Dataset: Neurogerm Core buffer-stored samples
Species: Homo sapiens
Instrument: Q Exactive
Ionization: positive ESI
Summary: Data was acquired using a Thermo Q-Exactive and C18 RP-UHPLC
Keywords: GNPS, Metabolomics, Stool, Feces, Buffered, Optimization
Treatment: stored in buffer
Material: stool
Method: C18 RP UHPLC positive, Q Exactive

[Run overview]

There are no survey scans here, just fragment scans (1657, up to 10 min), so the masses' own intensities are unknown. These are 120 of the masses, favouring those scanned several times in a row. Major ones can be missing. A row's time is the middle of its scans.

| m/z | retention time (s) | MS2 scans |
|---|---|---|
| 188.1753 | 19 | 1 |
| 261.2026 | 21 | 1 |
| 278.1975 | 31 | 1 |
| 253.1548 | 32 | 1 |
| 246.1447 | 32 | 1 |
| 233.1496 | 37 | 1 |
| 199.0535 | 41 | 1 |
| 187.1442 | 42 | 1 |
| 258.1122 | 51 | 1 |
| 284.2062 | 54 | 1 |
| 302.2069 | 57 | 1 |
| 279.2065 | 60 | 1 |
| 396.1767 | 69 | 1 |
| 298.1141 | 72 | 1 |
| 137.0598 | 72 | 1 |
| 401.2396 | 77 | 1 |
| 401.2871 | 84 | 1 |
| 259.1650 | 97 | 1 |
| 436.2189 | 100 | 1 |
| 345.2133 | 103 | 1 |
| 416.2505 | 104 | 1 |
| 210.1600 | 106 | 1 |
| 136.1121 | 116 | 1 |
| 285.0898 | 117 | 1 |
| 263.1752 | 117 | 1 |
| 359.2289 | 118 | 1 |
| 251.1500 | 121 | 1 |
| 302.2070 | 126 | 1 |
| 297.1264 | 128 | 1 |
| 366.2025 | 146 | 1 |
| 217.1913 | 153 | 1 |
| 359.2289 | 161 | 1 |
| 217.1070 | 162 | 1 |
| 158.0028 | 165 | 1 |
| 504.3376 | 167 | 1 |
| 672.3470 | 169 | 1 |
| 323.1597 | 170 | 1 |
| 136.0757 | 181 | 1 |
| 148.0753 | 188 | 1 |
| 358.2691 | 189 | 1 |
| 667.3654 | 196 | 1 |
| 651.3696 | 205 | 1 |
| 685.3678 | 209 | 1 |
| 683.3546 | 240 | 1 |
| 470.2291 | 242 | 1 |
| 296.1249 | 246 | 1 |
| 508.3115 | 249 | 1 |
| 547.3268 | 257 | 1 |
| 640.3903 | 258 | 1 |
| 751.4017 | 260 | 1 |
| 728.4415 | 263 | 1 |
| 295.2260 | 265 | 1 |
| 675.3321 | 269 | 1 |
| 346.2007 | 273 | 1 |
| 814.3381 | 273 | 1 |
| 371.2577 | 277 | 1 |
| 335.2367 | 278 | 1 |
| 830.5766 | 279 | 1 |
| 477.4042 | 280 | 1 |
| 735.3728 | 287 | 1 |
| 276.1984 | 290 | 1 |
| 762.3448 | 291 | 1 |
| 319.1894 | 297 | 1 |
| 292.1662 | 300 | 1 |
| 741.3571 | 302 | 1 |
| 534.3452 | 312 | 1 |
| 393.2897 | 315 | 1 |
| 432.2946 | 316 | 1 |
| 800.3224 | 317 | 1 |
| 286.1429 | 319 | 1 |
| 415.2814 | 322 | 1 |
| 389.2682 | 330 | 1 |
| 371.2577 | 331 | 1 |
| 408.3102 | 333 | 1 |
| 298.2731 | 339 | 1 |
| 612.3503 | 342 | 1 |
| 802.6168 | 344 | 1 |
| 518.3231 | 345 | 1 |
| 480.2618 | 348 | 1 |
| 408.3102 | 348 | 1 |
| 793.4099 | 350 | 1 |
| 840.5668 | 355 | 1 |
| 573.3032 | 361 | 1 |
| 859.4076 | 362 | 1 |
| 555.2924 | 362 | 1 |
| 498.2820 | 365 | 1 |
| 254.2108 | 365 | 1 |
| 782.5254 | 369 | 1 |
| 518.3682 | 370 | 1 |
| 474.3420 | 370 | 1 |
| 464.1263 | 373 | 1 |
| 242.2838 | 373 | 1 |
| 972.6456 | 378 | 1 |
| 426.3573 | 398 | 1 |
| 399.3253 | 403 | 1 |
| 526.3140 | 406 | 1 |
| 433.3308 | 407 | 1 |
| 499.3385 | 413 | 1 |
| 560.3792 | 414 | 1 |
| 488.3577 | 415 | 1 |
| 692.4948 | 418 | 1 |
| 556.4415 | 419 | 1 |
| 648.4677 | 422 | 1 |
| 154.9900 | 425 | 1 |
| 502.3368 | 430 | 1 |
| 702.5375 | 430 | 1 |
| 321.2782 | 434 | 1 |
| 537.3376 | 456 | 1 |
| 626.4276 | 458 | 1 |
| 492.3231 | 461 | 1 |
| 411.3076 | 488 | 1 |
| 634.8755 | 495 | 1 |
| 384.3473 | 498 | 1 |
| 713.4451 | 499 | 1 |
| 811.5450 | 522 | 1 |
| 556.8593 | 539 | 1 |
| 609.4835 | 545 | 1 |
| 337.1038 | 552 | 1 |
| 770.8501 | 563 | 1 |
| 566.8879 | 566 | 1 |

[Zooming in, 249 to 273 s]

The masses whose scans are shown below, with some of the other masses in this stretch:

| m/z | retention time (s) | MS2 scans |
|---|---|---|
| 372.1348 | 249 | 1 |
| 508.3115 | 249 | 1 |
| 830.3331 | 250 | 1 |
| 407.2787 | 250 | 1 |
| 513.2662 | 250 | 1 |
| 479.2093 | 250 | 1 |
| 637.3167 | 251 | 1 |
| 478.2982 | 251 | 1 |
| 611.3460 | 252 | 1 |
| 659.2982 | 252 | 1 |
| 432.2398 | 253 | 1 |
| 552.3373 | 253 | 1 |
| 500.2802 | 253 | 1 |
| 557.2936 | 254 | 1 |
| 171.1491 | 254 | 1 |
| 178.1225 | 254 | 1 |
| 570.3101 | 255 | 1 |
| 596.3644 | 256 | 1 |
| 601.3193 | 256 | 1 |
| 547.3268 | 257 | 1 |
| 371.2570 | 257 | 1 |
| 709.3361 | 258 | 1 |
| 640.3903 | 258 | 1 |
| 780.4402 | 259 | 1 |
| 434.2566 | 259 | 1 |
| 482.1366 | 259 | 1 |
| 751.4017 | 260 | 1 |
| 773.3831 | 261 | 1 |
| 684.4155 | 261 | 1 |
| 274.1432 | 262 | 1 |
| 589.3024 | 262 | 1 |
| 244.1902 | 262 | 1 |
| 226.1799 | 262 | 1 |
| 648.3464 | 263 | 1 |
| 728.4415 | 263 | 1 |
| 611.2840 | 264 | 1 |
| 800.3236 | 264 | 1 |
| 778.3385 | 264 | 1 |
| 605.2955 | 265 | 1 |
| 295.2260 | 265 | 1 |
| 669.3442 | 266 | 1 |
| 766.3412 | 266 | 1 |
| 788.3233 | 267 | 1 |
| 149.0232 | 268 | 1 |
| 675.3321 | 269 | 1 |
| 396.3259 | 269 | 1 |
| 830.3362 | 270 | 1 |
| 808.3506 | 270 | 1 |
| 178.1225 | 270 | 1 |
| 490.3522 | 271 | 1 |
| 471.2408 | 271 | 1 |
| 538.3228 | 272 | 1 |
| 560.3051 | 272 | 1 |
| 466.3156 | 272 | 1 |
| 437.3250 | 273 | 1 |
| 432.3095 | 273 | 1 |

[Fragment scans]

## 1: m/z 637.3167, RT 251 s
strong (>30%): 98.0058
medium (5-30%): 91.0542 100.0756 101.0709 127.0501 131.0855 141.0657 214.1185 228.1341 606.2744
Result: Likely CNC(=O)NC(CCN1CCOCC1)C(=O)NC(CCC(Cc1ccccc1)NC(=O)OCc1cncs1)Cc1ccccc1 (C33H44N6O5S, [M+H]+). (p = 0.74). Class: Carboxylic acids and derivatives.
Structure candidates for C33H44N6O5S [M+H]+, most likely first:
CNC(=O)NC(CCN1CCOCC1)C(=O)NC(CCC(Cc1ccccc1)NC(=O)OCc1cncs1)Cc1ccccc1, p=74%
something else, p=26%
Peaks:
m/z 91.0542 C7H7+ benzyl/tropylium
m/z 98.0058 C4H4NS+ (piece *Cc1cncs1)
m/z 100.0756 C5H10NO+ methylene-morpholinium
m/z 101.0709 C4H9N2O+
m/z 127.0501 C5H7N2O2+
m/z 131.0855 C10H11+
m/z 141.0657 C6H9N2O2+
m/z 214.1185 C9H16N3O3+
m/z 228.1341 C10H18N3O3+ (piece *C(=O)C(CCN1CCOCC1)NC(=O)NC)
m/z 606.2744 C32H40N5O5S+ (loss of CH5N)

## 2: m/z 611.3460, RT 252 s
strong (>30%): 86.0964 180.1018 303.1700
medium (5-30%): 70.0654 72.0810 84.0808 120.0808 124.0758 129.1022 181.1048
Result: Best ion formula, uncertain: C33H47N4O7+. This scan alone may not settle the call. (p = 0.73).
Peaks:
m/z 70.0654 C4H8N+
m/z 72.0810 C4H10N+
m/z 84.0808 C5H10N+
m/z 86.0964 C5H12N+
m/z 120.0808 C8H10N+
m/z 124.0758 C7H10NO+
m/z 129.1022 C6H13N2O+
m/z 180.1018 C10H14NO2+
m/z 303.1700 C17H23N2O3+

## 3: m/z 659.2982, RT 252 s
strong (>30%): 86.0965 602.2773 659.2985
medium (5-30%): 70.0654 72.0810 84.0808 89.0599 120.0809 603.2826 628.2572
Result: Elutes with scan 1, and together they fit one molecule, C33H44N6O5S, as [M+H]+ there and [M+Na]+ here. Tentatively CNC(=O)NC(CCN1CCOCC1)C(=O)NC(CCC(Cc1ccccc1)NC(=O)OCc1cncs1)Cc1ccccc1 (C33H44N6O5S, [M+Na]+). (p = 0.67). Class: Carboxylic acids and derivatives. Another ion of the same compound would help confirm this.
Peaks:
m/z 70.0654 C4H8N+
m/z 72.0810 C4H10N+
m/z 84.0808 C5H10N+
m/z 86.0965 C5H12N+
m/z 120.0809 C8H10N+
m/z 628.2572 C32H39N5NaO5S+ (loss of CH5N)
m/z 659.2985 C33H44N6NaO5S+ (precursor)

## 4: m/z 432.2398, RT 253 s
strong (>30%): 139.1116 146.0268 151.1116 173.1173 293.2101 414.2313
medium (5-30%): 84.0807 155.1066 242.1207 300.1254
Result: Candidate ion formulas, none certain: C21H38NO6S+, score 0.67. If right, neutral C21H37NO6S, [M+H]+. If C21H38NO6S+: fragment formulas: 414.2313 C21H36NO5S+, 300.1254 C14H22NO4S+, 293.2101 C18H29O3+, 242.1207 C12H20NO2S+, 173.1173 C9H17O3+, 155.1066 C9H15O2+, 151.1116 C10H15O+, 146.0268 C5H8NO2S+, 139.1116 C9H15O+, 84.0807 C5H10N+.

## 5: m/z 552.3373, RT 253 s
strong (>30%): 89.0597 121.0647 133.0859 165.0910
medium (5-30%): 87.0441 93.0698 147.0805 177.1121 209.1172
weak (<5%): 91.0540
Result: Likely OCCOCCOCCOCCOCCOCCOCCOCCOCCOCCOc1ccccc1 (C26H46O11, [M+NH4]+). (p = 0.74). Class: Phenol ethers.
Structure candidates for C26H46O11 [M+NH4]+, most likely first:
OCCOCCOCCOCCOCCOCCOCCOCCOCCOCCOc1ccccc1, p=74%
something else, p=26%
Peaks:
m/z 87.0441 C4H7O2+
m/z 89.0597 C4H9O2+ (piece *CCOCCO)
m/z 91.0540 C7H7+
m/z 93.0698 C7H9+
m/z 121.0647 C8H9O+ (piece *CCOc1ccccc1)
m/z 133.0859 C6H13O3+ (piece *CCOCCOCCO)
m/z 147.0805 C10H11O+
m/z 165.0910 C10H13O2+ (piece *CCOCCOc1ccccc1)
m/z 177.1121 C8H17O4+ (piece *CCOCCOCCOCCO)
m/z 209.1172 C12H17O3+ (piece *CCOCCOCCOc1ccccc1)

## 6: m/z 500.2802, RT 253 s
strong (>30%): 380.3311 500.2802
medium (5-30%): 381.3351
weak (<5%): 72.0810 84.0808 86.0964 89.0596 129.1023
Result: Small ions: 89.0596 C4H9O2+, 86.0964 C5H12N+, 84.0808 C5H10N+, 72.0810 C4H10N+.

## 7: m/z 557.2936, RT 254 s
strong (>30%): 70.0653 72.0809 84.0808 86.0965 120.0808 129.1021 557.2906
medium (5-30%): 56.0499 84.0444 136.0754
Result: Comes out with scan 5, and the two masses fit one molecule, C26H46O11, as [M+NH4]+ there and [M+Na]+ here. Going by this scan only: Small ions: 129.1021 C6H13N2O+, 120.0808 C8H10N+, 86.0965 C5H12N+, 84.0808 C5H10N+, 84.0444 C4H6NO+, 72.0809 C4H10N+, 70.0653 C4H8N+, 56.0499 C3H6N+.

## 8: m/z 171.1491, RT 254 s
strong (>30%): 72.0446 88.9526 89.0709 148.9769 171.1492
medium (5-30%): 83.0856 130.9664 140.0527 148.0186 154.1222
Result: The ion is C9H19N2O+. (p = 0.96).
Structure candidates for C9H18N2O [M+H]+, most likely first:
3-Cyclohexyl-1,1-dimethylurea, CN(C)C(=O)NC1CCCCC1, p=37%
something else, p=63%
Peaks:
m/z 72.0446 C3H6NO+ (loss of C6H13N)
m/z 83.0856 C6H11+ (loss of C3H8N2O)
m/z 89.0709 C3H9N2O+ (loss of C6H10)
m/z 154.1222 C9H16NO+ (loss of NH3)
m/z 171.1492 C9H19N2O+ (precursor)

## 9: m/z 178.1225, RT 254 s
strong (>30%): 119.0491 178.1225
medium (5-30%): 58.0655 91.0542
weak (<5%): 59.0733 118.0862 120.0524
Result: The ion is C11H16NO+. (p = 1.00). Class: Benzene and substituted derivatives.
Structure candidates for C11H16NO [M]+, most likely first:
(3-formylphenyl)methyl-trimethylazanium, C[N+](C)(C)Cc1cccc(C=O)c1, p=34%
(2-formylphenyl)methyl-trimethylazanium, C[N+](C)(C)Cc1ccccc1C=O, p=27%
trimethyl(phenacyl)azanium, C[N+](C)(C)CC(=O)c1ccccc1, p=16%
(4-formylphenyl)methyl-trimethylazanium, C[N+](C)(C)Cc1ccc(C=O)cc1, p=4%
something else, p=19%
Peaks:
m/z 58.0655 C3H8N+ (loss of C8H8O)
m/z 91.0542 C7H7+ (loss of C4H9NO)
m/z 119.0491 C8H7O+ (loss of C3H9N)
m/z 178.1225 C11H16NO+ (precursor)

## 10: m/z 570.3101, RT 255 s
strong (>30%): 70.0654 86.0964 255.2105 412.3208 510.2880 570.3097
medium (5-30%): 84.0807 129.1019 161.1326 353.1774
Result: C29H48NO8S+; most likely C29H47NO8S as [M+H]+. No structure assigned. (p = 0.91). Class: Steroids and steroid derivatives.
Peaks:
m/z 70.0654 C4H8N+
m/z 84.0807 C5H10N+
m/z 86.0964 C5H12N+
m/z 161.1326 C12H17+
m/z 255.2105 C19H27+
m/z 353.1774 C19H29O4S+
m/z 412.3208 C27H42NO2+ (loss of C2H6O6S)
m/z 510.2880 C27H44NO6S+ (loss of C2H4O2)
m/z 570.3097 C29H48NO8S+ (precursor)

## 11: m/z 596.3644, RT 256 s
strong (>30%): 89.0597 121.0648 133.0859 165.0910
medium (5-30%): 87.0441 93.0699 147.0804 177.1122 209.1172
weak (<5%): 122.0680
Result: Likely OCCOCCOCCOCCOCCOCCOCCOCCOCCOCCOCCOc1ccccc1 (C28H50O12, [M+NH4]+). (p = 0.77). Class: Phenol ethers.
Structure candidates for C28H50O12 [M+NH4]+, most likely first:
OCCOCCOCCOCCOCCOCCOCCOCCOCCOCCOCCOc1ccccc1, p=77%
something else, p=23%
Peaks:
m/z 87.0441 C4H7O2+
m/z 89.0597 C4H9O2+ (piece *CCOCCO)
m/z 93.0699 C7H9+
m/z 121.0648 C8H9O+ (piece *CCOc1ccccc1)
m/z 133.0859 C6H13O3+ (piece *CCOCCOCCO)
m/z 147.0804 C10H11O+
m/z 165.0910 C10H13O2+ (piece *CCOCCOc1ccccc1)
m/z 177.1122 C8H17O4+ (piece *CCOCCOCCOCCO)
m/z 209.1172 C12H17O3+ (piece *CCOCCOCCOc1ccccc1)

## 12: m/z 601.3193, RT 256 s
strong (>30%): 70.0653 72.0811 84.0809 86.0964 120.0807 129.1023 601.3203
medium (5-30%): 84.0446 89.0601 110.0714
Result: Comes out with scan 11, and the two masses fit one molecule, C28H50O12, as [M+NH4]+ there and [M+Na]+ here. Going by this scan only: Small ions: 129.1023 C6H13N2O+, 120.0807 C8H10N+, 110.0714 C5H8N3+, 89.0601 C4H9O2+, 86.0964 C5H12N+, 84.0809 C5H10N+, 84.0446 C4H6NO+, 72.0811 C4H10N+, 70.0653 C4H8N+.

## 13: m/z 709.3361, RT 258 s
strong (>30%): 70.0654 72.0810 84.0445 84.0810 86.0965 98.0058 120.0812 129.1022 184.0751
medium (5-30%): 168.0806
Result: Small ions: 129.1022 C6H13N2O+, 120.0812 C8H10N+, 86.0965 C5H12N+, 84.0810 C5H10N+, 84.0445 C4H6NO+, 72.0810 C4H10N+, 70.0654 C4H8N+.

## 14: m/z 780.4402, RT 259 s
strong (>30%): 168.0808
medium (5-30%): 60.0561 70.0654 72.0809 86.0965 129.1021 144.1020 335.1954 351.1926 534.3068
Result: Small ions: 144.1020 C7H14NO2+, 129.1021 C6H13N2O+, 86.0965 C5H12N+, 72.0809 C4H10N+, 70.0654 C4H8N+.

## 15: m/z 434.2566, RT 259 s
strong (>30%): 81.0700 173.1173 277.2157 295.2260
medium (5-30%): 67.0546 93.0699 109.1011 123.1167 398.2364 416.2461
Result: C21H40NO6S+; most likely C21H39NO6S as [M+H]+. No structure assigned. (p = 0.78).
Peaks:
m/z 67.0546 C5H7+
m/z 81.0700 C6H9+
m/z 93.0699 C7H9+
m/z 109.1011 C8H13+
m/z 123.1167 C9H15+
m/z 173.1173 C9H17O3+
m/z 277.2157 C18H29O2+
m/z 295.2260 C18H31O3+ (loss of C3H9NO3S)
m/z 398.2364 C21H36NO4S+ (loss of 2 H2O)
m/z 416.2461 C21H38NO5S+ (loss of H2O)

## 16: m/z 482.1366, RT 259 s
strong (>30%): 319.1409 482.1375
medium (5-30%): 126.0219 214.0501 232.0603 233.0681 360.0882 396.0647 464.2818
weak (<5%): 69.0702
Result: Small ions: 69.0702 C5H9+. Candidate ion formulas, none certain: C21H22F2N3O8+, score 0.18; C24H24N3O6S+, score 0.13.

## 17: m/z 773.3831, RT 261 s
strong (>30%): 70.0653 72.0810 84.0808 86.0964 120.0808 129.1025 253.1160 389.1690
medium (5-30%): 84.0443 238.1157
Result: Small ions: 129.1025 C6H13N2O+, 120.0808 C8H10N+, 86.0964 C5H12N+, 84.0808 C5H10N+, 84.0443 C4H6NO+, 72.0810 C4H10N+, 70.0653 C4H8N+.

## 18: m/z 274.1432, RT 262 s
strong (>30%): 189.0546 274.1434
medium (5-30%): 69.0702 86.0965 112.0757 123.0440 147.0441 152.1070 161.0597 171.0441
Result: Tentatively O=C(C=CC=Cc1ccc(O)c(O)c1)N1CCCCC1 (C16H19NO3, [M+H]+). (p = 0.66). Class: Piperidines.
Structure candidates for C16H19NO3 [M+H]+, most likely first:
O=C(C=CC=Cc1ccc(O)c(O)c1)N1CCCCC1, p=66%
something else, p=34%
Peaks:
m/z 69.0702 C5H9+
m/z 86.0965 C5H12N+ (loss of C11H8O3)
m/z 112.0757 C6H10NO+ (loss of C10H10O2)
m/z 123.0440 C7H7O2+ (loss of C9H13NO)
m/z 147.0441 C9H7O2+ (loss of C7H13NO)
m/z 152.1070 C9H14NO+ (loss of C7H6O2)
m/z 161.0597 C10H9O2+ (loss of C6H11NO)
m/z 171.0441 C11H7O2+ (loss of C5H13NO)
m/z 189.0546 C11H9O3+ (loss of C5H11N)
m/z 274.1434 C16H20NO3+ (precursor)

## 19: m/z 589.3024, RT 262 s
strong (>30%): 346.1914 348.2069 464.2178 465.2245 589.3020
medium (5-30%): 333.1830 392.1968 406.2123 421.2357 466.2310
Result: C33H41N4O6+; most likely C33H40N4O6 as [M+H]+. No structure assigned. (p = 0.84). Class: Tetrapyrroles and derivatives.
Structure candidates for C33H40N4O6 [M+H]+, most likely first:
CC=C1C(=CC2=NC(=Cc3[nH]c(CC4NC(=O)C(CC)=C4C)c(C)c3CCC(=O)O)C(CCC(=O)O)=C2C)NC(=O)C1C (in silico), p=10%
something else, p=90%
Peaks:
m/z 333.1830 C21H23N3O+•
m/z 346.1914 C22H24N3O+
m/z 348.2069 C22H26N3O+
m/z 392.1968 C23H26N3O3+ (loss of C10H15NO3)
m/z 406.2123 C24H28N3O3+ (loss of C9H13NO3)
m/z 464.2178 C26H30N3O5+ (loss of C7H11NO)
m/z 465.2245 C26H31N3O5+•
m/z 589.3020 C33H41N4O6+ (precursor)

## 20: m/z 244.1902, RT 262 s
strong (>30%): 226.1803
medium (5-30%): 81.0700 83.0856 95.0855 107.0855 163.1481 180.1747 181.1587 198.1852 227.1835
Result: C13H26NO3+; most likely C13H25NO3 as [M+H]+. No structure assigned. (p = 0.99). Class: Fatty Acyls.
Structure candidates for C13H25NO3 [M+H]+, most likely first:
13-amino-13-oxotridecanoic acid, NC(=O)CCCCCCCCCCCC(=O)O (in silico), p=21%
something else, p=79%
Peaks:
m/z 81.0700 C6H9+ (loss of C7H17NO3)
m/z 83.0856 C6H11+ (loss of C7H15NO3)
m/z 95.0855 C7H11+ (loss of C6H15NO3)
m/z 107.0855 C8H11+
m/z 163.1481 C12H19+
m/z 180.1747 C12H22N+ (loss of CH2O2 + H2O)
m/z 181.1587 C12H21O+ (loss of CH5NO2)
m/z 198.1852 C12H24NO+ (loss of CH2O2)
m/z 226.1803 C13H24NO2+ (loss of H2O)

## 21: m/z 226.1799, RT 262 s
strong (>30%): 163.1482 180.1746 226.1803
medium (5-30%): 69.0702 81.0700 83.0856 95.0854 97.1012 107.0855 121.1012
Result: Comes out with scan 20, and together they fit one molecule, C13H25NO3, as [M+H]+ there and [M+H-H2O]+ here. The ion is then C13H24NO2+.
Peaks:
m/z 69.0702 C5H9+ (loss of C8H15NO2)
m/z 81.0700 C6H9+ (loss of C7H15NO2)
m/z 83.0856 C6H11+ (loss of C7H13NO2)
m/z 95.0854 C7H11+ (loss of C6H13NO2)
m/z 97.1012 C7H13+ (loss of C6H11NO2)
m/z 107.0855 C8H11+ (loss of C5H13NO2)
m/z 121.1012 C9H13+ (loss of C4H11NO2)
m/z 163.1482 C12H19+ (loss of CH5NO2)
m/z 180.1746 C12H22N+ (loss of CH2O2)
m/z 226.1803 C13H24NO2+ (precursor)

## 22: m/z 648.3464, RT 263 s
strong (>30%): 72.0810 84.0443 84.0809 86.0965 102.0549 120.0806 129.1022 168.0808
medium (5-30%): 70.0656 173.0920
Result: Small ions: 173.0920 C7H13N2O3+, 129.1022 C6H13N2O+, 120.0806 C8H10N+, 102.0549 C4H8NO2+, 86.0965 C5H12N+, 84.0809 C5H10N+, 84.0443 C4H6NO+, 72.0810 C4H10N+, 70.0656 C4H8N+.

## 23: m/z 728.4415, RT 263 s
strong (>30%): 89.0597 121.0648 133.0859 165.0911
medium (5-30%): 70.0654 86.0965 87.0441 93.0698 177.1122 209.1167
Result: The ion is C34H66NO15+. (p = 0.96). Class: Phenol ethers.
Peaks:
m/z 87.0441 C4H7O2+
m/z 89.0597 C4H9O2+
m/z 93.0698 C7H9+
m/z 121.0648 C8H9O+
m/z 133.0859 C6H13O3+
m/z 165.0911 C10H13O2+
m/z 177.1122 C8H17O4+
m/z 209.1167 C12H17O3+

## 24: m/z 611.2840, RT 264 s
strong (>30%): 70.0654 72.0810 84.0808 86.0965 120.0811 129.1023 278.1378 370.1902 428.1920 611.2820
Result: Appears at about the same time as scan 19, and together they fit one molecule, C33H40N4O6, as [M+H]+ there and [M+Na]+ here. The ion is then C33H40N4NaO6+.
Peaks:
m/z 70.0654 C4H8N+
m/z 72.0810 C4H10N+
m/z 84.0808 C5H10N+
m/z 86.0965 C5H12N+
m/z 120.0811 C8H10N+
m/z 129.1023 C6H13N2O+
m/z 278.1378 C15H20NO4+
m/z 428.1920 C21H29N2NaO6+•
m/z 611.2820 C33H40N4NaO6+ (precursor)

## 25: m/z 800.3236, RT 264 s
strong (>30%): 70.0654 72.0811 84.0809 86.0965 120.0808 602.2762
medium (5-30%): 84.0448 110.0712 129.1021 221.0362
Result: C39H51N7NaO6S2+; most likely C39H51N7O6S2 as [M+Na]+. No structure assigned. (p = 0.91). Class: Carboxylic acids and derivatives. Another ion of the same compound would help confirm this.
Peaks:
m/z 70.0654 C4H8N+
m/z 72.0811 C4H10N+
m/z 84.0448 C4H6NO+
m/z 84.0809 C5H10N+
m/z 86.0965 C5H12N+
m/z 110.0712 C5H8N3+
m/z 120.0808 C8H10N+
m/z 129.1021 C6H13N2O+

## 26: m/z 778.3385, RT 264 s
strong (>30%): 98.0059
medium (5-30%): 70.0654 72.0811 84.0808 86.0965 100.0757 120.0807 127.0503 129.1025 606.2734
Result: C39H52N7O6S2+; most likely C39H51N7O6S2 as [M+H]+. No structure assigned. (p = 0.96). Class: Carboxylic acids and derivatives.
Structure candidates for C39H51N7O6S2 [M+H]+, most likely first:
CC(C)(O)c1nc(CNC(=O)NC(CCN2CCOCC2)C(=O)NC(CCC(Cc2ccccc2)NC(=O)OCc2cncs2)Cc2ccccc2)cs1 (in silico), p=9%
CN(Cc1csc(C(C)(C)O)n1)C(=O)NC(CCN1CCOCC1)C(=O)NC(CCC(NC(=O)OCc1cncs1)c1ccccc1)Cc1ccccc1 (in silico), p=3%
something else, p=88%
Peaks:
m/z 70.0654 C4H8N+
m/z 72.0811 C4H10N+
m/z 84.0808 C5H10N+
m/z 86.0965 C5H12N+
m/z 98.0059 C4H4NS+
m/z 100.0757 C5H10NO+
m/z 120.0807 C8H10N+
m/z 127.0503 C5H7N2O2+
m/z 129.1025 C6H13N2O+

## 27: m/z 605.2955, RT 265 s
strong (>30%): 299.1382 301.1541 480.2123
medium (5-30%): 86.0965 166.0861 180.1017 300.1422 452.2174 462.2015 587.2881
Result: C33H41N4O7+; most likely C33H40N4O7 as [M+H]+. No structure assigned. (p = 0.92).
Peaks:
m/z 86.0965 C5H12N+
m/z 166.0861 C9H12NO2+
m/z 180.1017 C10H14NO2+
m/z 299.1382 C17H19N2O3+
m/z 301.1541 C17H21N2O3+
m/z 452.2174 C25H30N3O5+ (loss of C8H11NO2)
m/z 462.2015 C26H28N3O5+ (loss of C7H13NO2)
m/z 480.2123 C26H30N3O6+ (loss of C7H11NO)
m/z 587.2881 C33H39N4O6+ (loss of H2O)

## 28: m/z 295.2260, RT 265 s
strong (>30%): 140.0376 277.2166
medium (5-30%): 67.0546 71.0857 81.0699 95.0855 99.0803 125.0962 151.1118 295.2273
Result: The ion is C18H31O3+. (p = 0.99).
Peaks:
m/z 67.0546 C5H7+
m/z 71.0857 C5H11+
m/z 81.0699 C6H9+
m/z 95.0855 C7H11+
m/z 99.0803 C6H11O+ (loss of C12H20O2)
m/z 125.0962 C8H13O+ (loss of C10H18O2)
m/z 151.1118 C10H15O+ (loss of C8H16O2)
m/z 277.2166 C18H29O2+ (loss of H2O)
m/z 295.2273 C18H31O3+ (precursor)

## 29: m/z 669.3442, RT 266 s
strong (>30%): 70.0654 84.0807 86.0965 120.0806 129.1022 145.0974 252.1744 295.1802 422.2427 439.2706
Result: Small ions: 145.0974 C6H13N2O2+, 129.1022 C6H13N2O+, 120.0806 C8H10N+, 86.0965 C5H12N+, 84.0807 C5H10N+, 70.0654 C4H8N+.

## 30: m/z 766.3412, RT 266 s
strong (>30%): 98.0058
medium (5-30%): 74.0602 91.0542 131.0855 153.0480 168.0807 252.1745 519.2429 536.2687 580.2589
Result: Small ions: 131.0855 C10H11+, 91.0542 C7H7+, 74.0602 C3H8NO+.

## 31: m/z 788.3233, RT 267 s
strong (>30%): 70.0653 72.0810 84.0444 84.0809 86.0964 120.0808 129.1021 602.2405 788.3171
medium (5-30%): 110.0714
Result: Small ions: 129.1021 C6H13N2O+, 120.0808 C8H10N+, 110.0714 C5H8N3+, 86.0964 C5H12N+, 84.0809 C5H10N+, 84.0444 C4H6NO+, 72.0810 C4H10N+, 70.0653 C4H8N+.

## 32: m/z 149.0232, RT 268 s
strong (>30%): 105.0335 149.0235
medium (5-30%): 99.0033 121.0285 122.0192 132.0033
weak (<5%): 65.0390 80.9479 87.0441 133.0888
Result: The ion is C8H5O3+. (p = 0.99).
Peaks:
m/z 65.0390 C5H5+ (loss of C3O3)
m/z 105.0335 C7H5O+ (loss of CO2)
m/z 121.0285 C7H5O2+ (loss of CO)
m/z 149.0235 C8H5O3+ (precursor)

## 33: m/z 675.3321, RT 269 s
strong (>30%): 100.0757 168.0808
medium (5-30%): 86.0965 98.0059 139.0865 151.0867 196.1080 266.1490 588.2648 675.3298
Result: Small ions: 151.0867 C8H11N2O+, 139.0865 C7H11N2O+, 100.0757 C5H10NO+, 86.0965 C5H12N+.

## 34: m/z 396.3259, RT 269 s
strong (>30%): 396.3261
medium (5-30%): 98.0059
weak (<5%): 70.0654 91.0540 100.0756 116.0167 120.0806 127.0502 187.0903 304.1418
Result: Best ion formula, uncertain: C27H42NO+. Another ion of the same compound would help confirm this.

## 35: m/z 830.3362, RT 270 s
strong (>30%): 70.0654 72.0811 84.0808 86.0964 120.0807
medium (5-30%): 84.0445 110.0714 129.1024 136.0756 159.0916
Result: C40H53N7NaO7S2+; most likely C40H53N7O7S2 as [M+Na]+. No structure assigned. (p = 0.83). Class: Carboxylic acids and derivatives. Another ion of the same compound would help confirm this.
Peaks:
m/z 70.0654 C4H8N+
m/z 72.0811 C4H10N+
m/z 84.0445 C4H6NO+
m/z 84.0808 C5H10N+
m/z 86.0964 C5H12N+
m/z 110.0714 C5H8N3+
m/z 120.0807 C8H10N+
m/z 129.1024 C6H13N2O+
m/z 136.0756 C8H10NO+
m/z 159.0916 C10H11N2+

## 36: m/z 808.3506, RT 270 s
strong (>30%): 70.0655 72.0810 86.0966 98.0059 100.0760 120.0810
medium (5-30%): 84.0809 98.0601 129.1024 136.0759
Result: C40H54N7O7S2+; most likely C40H53N7O7S2 as [M+H]+. No structure assigned. (p = 0.92). Class: Carboxylic acids and derivatives.
Structure candidates for C40H53N7O7S2 [M+H]+, most likely first:
CN(Cc1csc(C(C)(C)O)n1)C(=O)NC(CCN1CCOCC1)C(=O)NC(Cc1ccccc1)CC(O)C(Cc1ccccc1)NC(=O)OCc1cncs1 (in silico), p=12%
something else, p=88%
Peaks:
m/z 70.0655 C4H8N+
m/z 72.0810 C4H10N+
m/z 84.0809 C5H10N+
m/z 86.0966 C5H12N+
m/z 98.0059 C4H4NS+
m/z 98.0601 C5H8NO+
m/z 100.0760 C5H10NO+
m/z 120.0810 C8H10N+
m/z 129.1024 C6H13N2O+
m/z 136.0759 C8H10NO+

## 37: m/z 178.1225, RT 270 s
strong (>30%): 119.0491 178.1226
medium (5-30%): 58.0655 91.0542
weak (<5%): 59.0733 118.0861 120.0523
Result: The ion is C11H16NO+. (p = 1.00).
Structure candidates for C11H16NO [M]+, most likely first:
(3-formylphenyl)methyl-trimethylazanium, C[N+](C)(C)Cc1cccc(C=O)c1, p=34%
(2-formylphenyl)methyl-trimethylazanium, C[N+](C)(C)Cc1ccccc1C=O, p=27%
trimethyl(phenacyl)azanium, C[N+](C)(C)CC(=O)c1ccccc1, p=16%
(4-formylphenyl)methyl-trimethylazanium, C[N+](C)(C)Cc1ccc(C=O)cc1, p=4%
something else, p=19%
Peaks:
m/z 58.0655 C3H8N+ (loss of C8H8O)
m/z 91.0542 C7H7+ (loss of C4H9NO)
m/z 119.0491 C8H7O+ (loss of C3H9N)
m/z 178.1226 C11H16NO+ (precursor)

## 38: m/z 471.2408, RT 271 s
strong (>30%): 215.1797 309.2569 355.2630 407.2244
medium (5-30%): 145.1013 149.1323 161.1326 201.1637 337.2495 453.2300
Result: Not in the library, but it fragments like 12-Ketolithocholic acid (CC(CCC(=O)O)C1CCC2C3CCC4CC(O)CCC4(C)C3CC(=O)C12C) offset by +79.9568 = +O3S. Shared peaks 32, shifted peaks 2. So [M+H]+ of C24H38O7S. Treat the relationship as a lead only.
Peaks:
m/z 145.1013 C11H13+
m/z 149.1323 C11H17+
m/z 161.1326 C12H17+
m/z 201.1637 C15H21+
m/z 215.1797 C16H23+
m/z 309.2569 C23H33+
m/z 407.2244 C23H35O4S+ (loss of CH2O2 + H2O)
m/z 453.2300 C24H37O6S+ (loss of H2O)

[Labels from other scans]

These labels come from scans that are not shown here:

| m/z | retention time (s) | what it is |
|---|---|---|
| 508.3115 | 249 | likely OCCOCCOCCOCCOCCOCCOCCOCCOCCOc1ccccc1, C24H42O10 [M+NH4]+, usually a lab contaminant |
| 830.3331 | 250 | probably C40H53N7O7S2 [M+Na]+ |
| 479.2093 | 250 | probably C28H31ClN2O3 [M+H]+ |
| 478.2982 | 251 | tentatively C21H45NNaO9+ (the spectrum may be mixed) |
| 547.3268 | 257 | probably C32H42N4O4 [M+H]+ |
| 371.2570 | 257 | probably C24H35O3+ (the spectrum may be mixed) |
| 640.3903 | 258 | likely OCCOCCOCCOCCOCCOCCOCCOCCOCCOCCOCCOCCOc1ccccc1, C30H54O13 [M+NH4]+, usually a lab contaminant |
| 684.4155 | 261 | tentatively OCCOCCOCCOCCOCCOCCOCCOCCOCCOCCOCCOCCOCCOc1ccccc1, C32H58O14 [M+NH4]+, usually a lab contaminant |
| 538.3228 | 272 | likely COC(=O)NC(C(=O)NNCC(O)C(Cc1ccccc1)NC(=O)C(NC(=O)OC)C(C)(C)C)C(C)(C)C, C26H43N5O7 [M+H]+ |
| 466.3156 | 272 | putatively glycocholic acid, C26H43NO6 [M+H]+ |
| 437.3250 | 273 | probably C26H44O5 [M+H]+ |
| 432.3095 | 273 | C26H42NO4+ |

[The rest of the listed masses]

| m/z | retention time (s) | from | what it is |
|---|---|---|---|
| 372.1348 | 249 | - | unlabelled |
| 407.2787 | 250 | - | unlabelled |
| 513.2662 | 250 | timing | probably [M+Na]+ of the molecule that gives 508.3115 (likely OCCOCCOCCOCCOCCOCCOCCOCCOCCOc1ccccc1), usually a lab contaminant |
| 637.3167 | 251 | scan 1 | likely CNC(=O)NC(CCN1CCOCC1)C(=O)NC(CCC(Cc1ccccc1)NC(=O)OCc1cncs1)Cc1ccccc1, C33H44N6O5S [M+H]+ |
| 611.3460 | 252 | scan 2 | tentatively C33H47N4O7+ |
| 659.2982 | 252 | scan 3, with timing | probably [M+Na]+ of the molecule that gives 637.3167 (C33H44N6O5S) |
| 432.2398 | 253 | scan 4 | unlabelled |
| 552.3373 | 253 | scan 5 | likely OCCOCCOCCOCCOCCOCCOCCOCCOCCOCCOc1ccccc1, C26H46O11 [M+NH4]+, usually a lab contaminant |
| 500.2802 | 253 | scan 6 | unlabelled |
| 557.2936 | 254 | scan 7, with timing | probably [M+Na]+ of the molecule that gives 552.3373 (likely OCCOCCOCCOCCOCCOCCOCCOCCOCCOCCOc1ccccc1), usually a lab contaminant |
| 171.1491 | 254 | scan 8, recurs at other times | C9H19N2O+ (perhaps background, or a peak's tail) |
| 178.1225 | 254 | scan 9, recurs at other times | C11H16NO+ (perhaps background, or a peak's tail) |
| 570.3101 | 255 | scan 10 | probably C29H47NO8S [M+H]+ |
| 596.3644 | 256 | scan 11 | likely OCCOCCOCCOCCOCCOCCOCCOCCOCCOCCOCCOc1ccccc1, C28H50O12 [M+NH4]+, usually a lab contaminant |
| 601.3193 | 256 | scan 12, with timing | probably [M+Na]+ of the molecule that gives 596.3644 (likely OCCOCCOCCOCCOCCOCCOCCOCCOCCOCCOCCOc1ccccc1), usually a lab contaminant |
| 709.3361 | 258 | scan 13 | unlabelled |
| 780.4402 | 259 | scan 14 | unlabelled |
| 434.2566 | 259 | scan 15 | probably C21H39NO6S [M+H]+ |
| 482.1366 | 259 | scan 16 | unlabelled |
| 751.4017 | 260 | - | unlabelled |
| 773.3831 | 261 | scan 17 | unlabelled |
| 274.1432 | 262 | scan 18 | tentatively O=C(C=CC=Cc1ccc(O)c(O)c1)N1CCCCC1, C16H19NO3 [M+H]+ |
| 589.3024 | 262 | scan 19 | probably C33H40N4O6 [M+H]+ |
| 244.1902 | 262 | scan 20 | probably C13H25NO3 [M+H]+ |
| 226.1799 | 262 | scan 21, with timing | probably [M+H-H2O]+ of the molecule that gives 244.1902 (C13H25NO3) |
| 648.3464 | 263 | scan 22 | unlabelled |
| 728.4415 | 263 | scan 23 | C34H66NO15+, in a PEG-type series, so probably a contaminant |
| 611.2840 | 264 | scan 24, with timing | probably [M+Na]+ of the molecule that gives 589.3024 (C33H40N4O6) |
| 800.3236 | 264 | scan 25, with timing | probably [M+Na]+ of the molecule that gives 778.3385 (C39H51N7O6S2) |
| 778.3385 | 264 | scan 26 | probably C39H51N7O6S2 [M+H]+ |
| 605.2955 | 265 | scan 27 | probably C33H40N4O7 [M+H]+ |
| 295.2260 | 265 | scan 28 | C18H31O3+ |
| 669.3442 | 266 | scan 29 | unlabelled |
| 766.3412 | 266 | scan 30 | unlabelled |
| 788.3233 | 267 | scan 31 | unlabelled |
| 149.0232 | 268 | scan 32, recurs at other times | C8H5O3+ (perhaps background, or a peak's tail) |
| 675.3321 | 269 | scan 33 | unlabelled |
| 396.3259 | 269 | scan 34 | tentatively C27H42NO+ |
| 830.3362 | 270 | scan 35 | probably C40H53N7O7S2 [M+Na]+ |
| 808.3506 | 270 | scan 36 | probably C40H53N7O7S2 [M+H]+ |
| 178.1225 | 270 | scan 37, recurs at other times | C11H16NO+ (perhaps background, or a peak's tail) |
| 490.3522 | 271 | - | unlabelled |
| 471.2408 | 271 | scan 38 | probably C24H38O7S [M+H]+ |
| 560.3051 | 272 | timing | probably [M+Na]+ of the molecule that gives 538.3228 (C26H43N5O7) |

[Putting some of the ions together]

- At 249 s, 2 masses probably come from one molecule, likely OCCOCCOCCOCCOCCOCCOCCOCCOCCOc1ccccc1 (C24H42O10), usually a lab contaminant: 508.3115 [M+NH4]+ and 513.2662 [M+Na]+.
- At 251 s, 2 masses probably come from one molecule, likely CNC(=O)NC(CCN1CCOCC1)C(=O)NC(CCC(Cc1ccccc1)NC(=O)OCc1cncs1)Cc1ccccc1 (C33H44N6O5S): 637.3167 [M+H]+ and 659.2982 [M+Na]+.
- At 253 s, 2 masses probably come from one molecule, likely OCCOCCOCCOCCOCCOCCOCCOCCOCCOCCOc1ccccc1 (C26H46O11), usually a lab contaminant: 552.3373 [M+NH4]+ and 557.2936 [M+Na]+.
- At 256 s, 2 masses probably come from one molecule, likely OCCOCCOCCOCCOCCOCCOCCOCCOCCOCCOCCOc1ccccc1 (C28H50O12), usually a lab contaminant: 596.3644 [M+NH4]+ and 601.3193 [M+Na]+.
- At 262 s, 2 masses probably come from one molecule, C33H40N4O6: 589.3024 [M+H]+ and 611.2840 [M+Na]+.
- At 262 s, 2 masses probably come from one molecule, C13H25NO3: 244.1902 [M+H]+ and 226.1799 [M+H-H2O]+.
- At 264 s, 2 masses probably come from one molecule, C39H51N7O6S2: 778.3385 [M+H]+ and 800.3236 [M+Na]+.
- At 272 s, 2 masses probably come from one molecule, likely COC(=O)NC(C(=O)NNCC(O)C(Cc1ccccc1)NC(=O)C(NC(=O)OC)C(C)(C)C)C(C)(C)C (C26H43N5O7): 538.3228 [M+H]+ and 560.3051 [M+Na]+.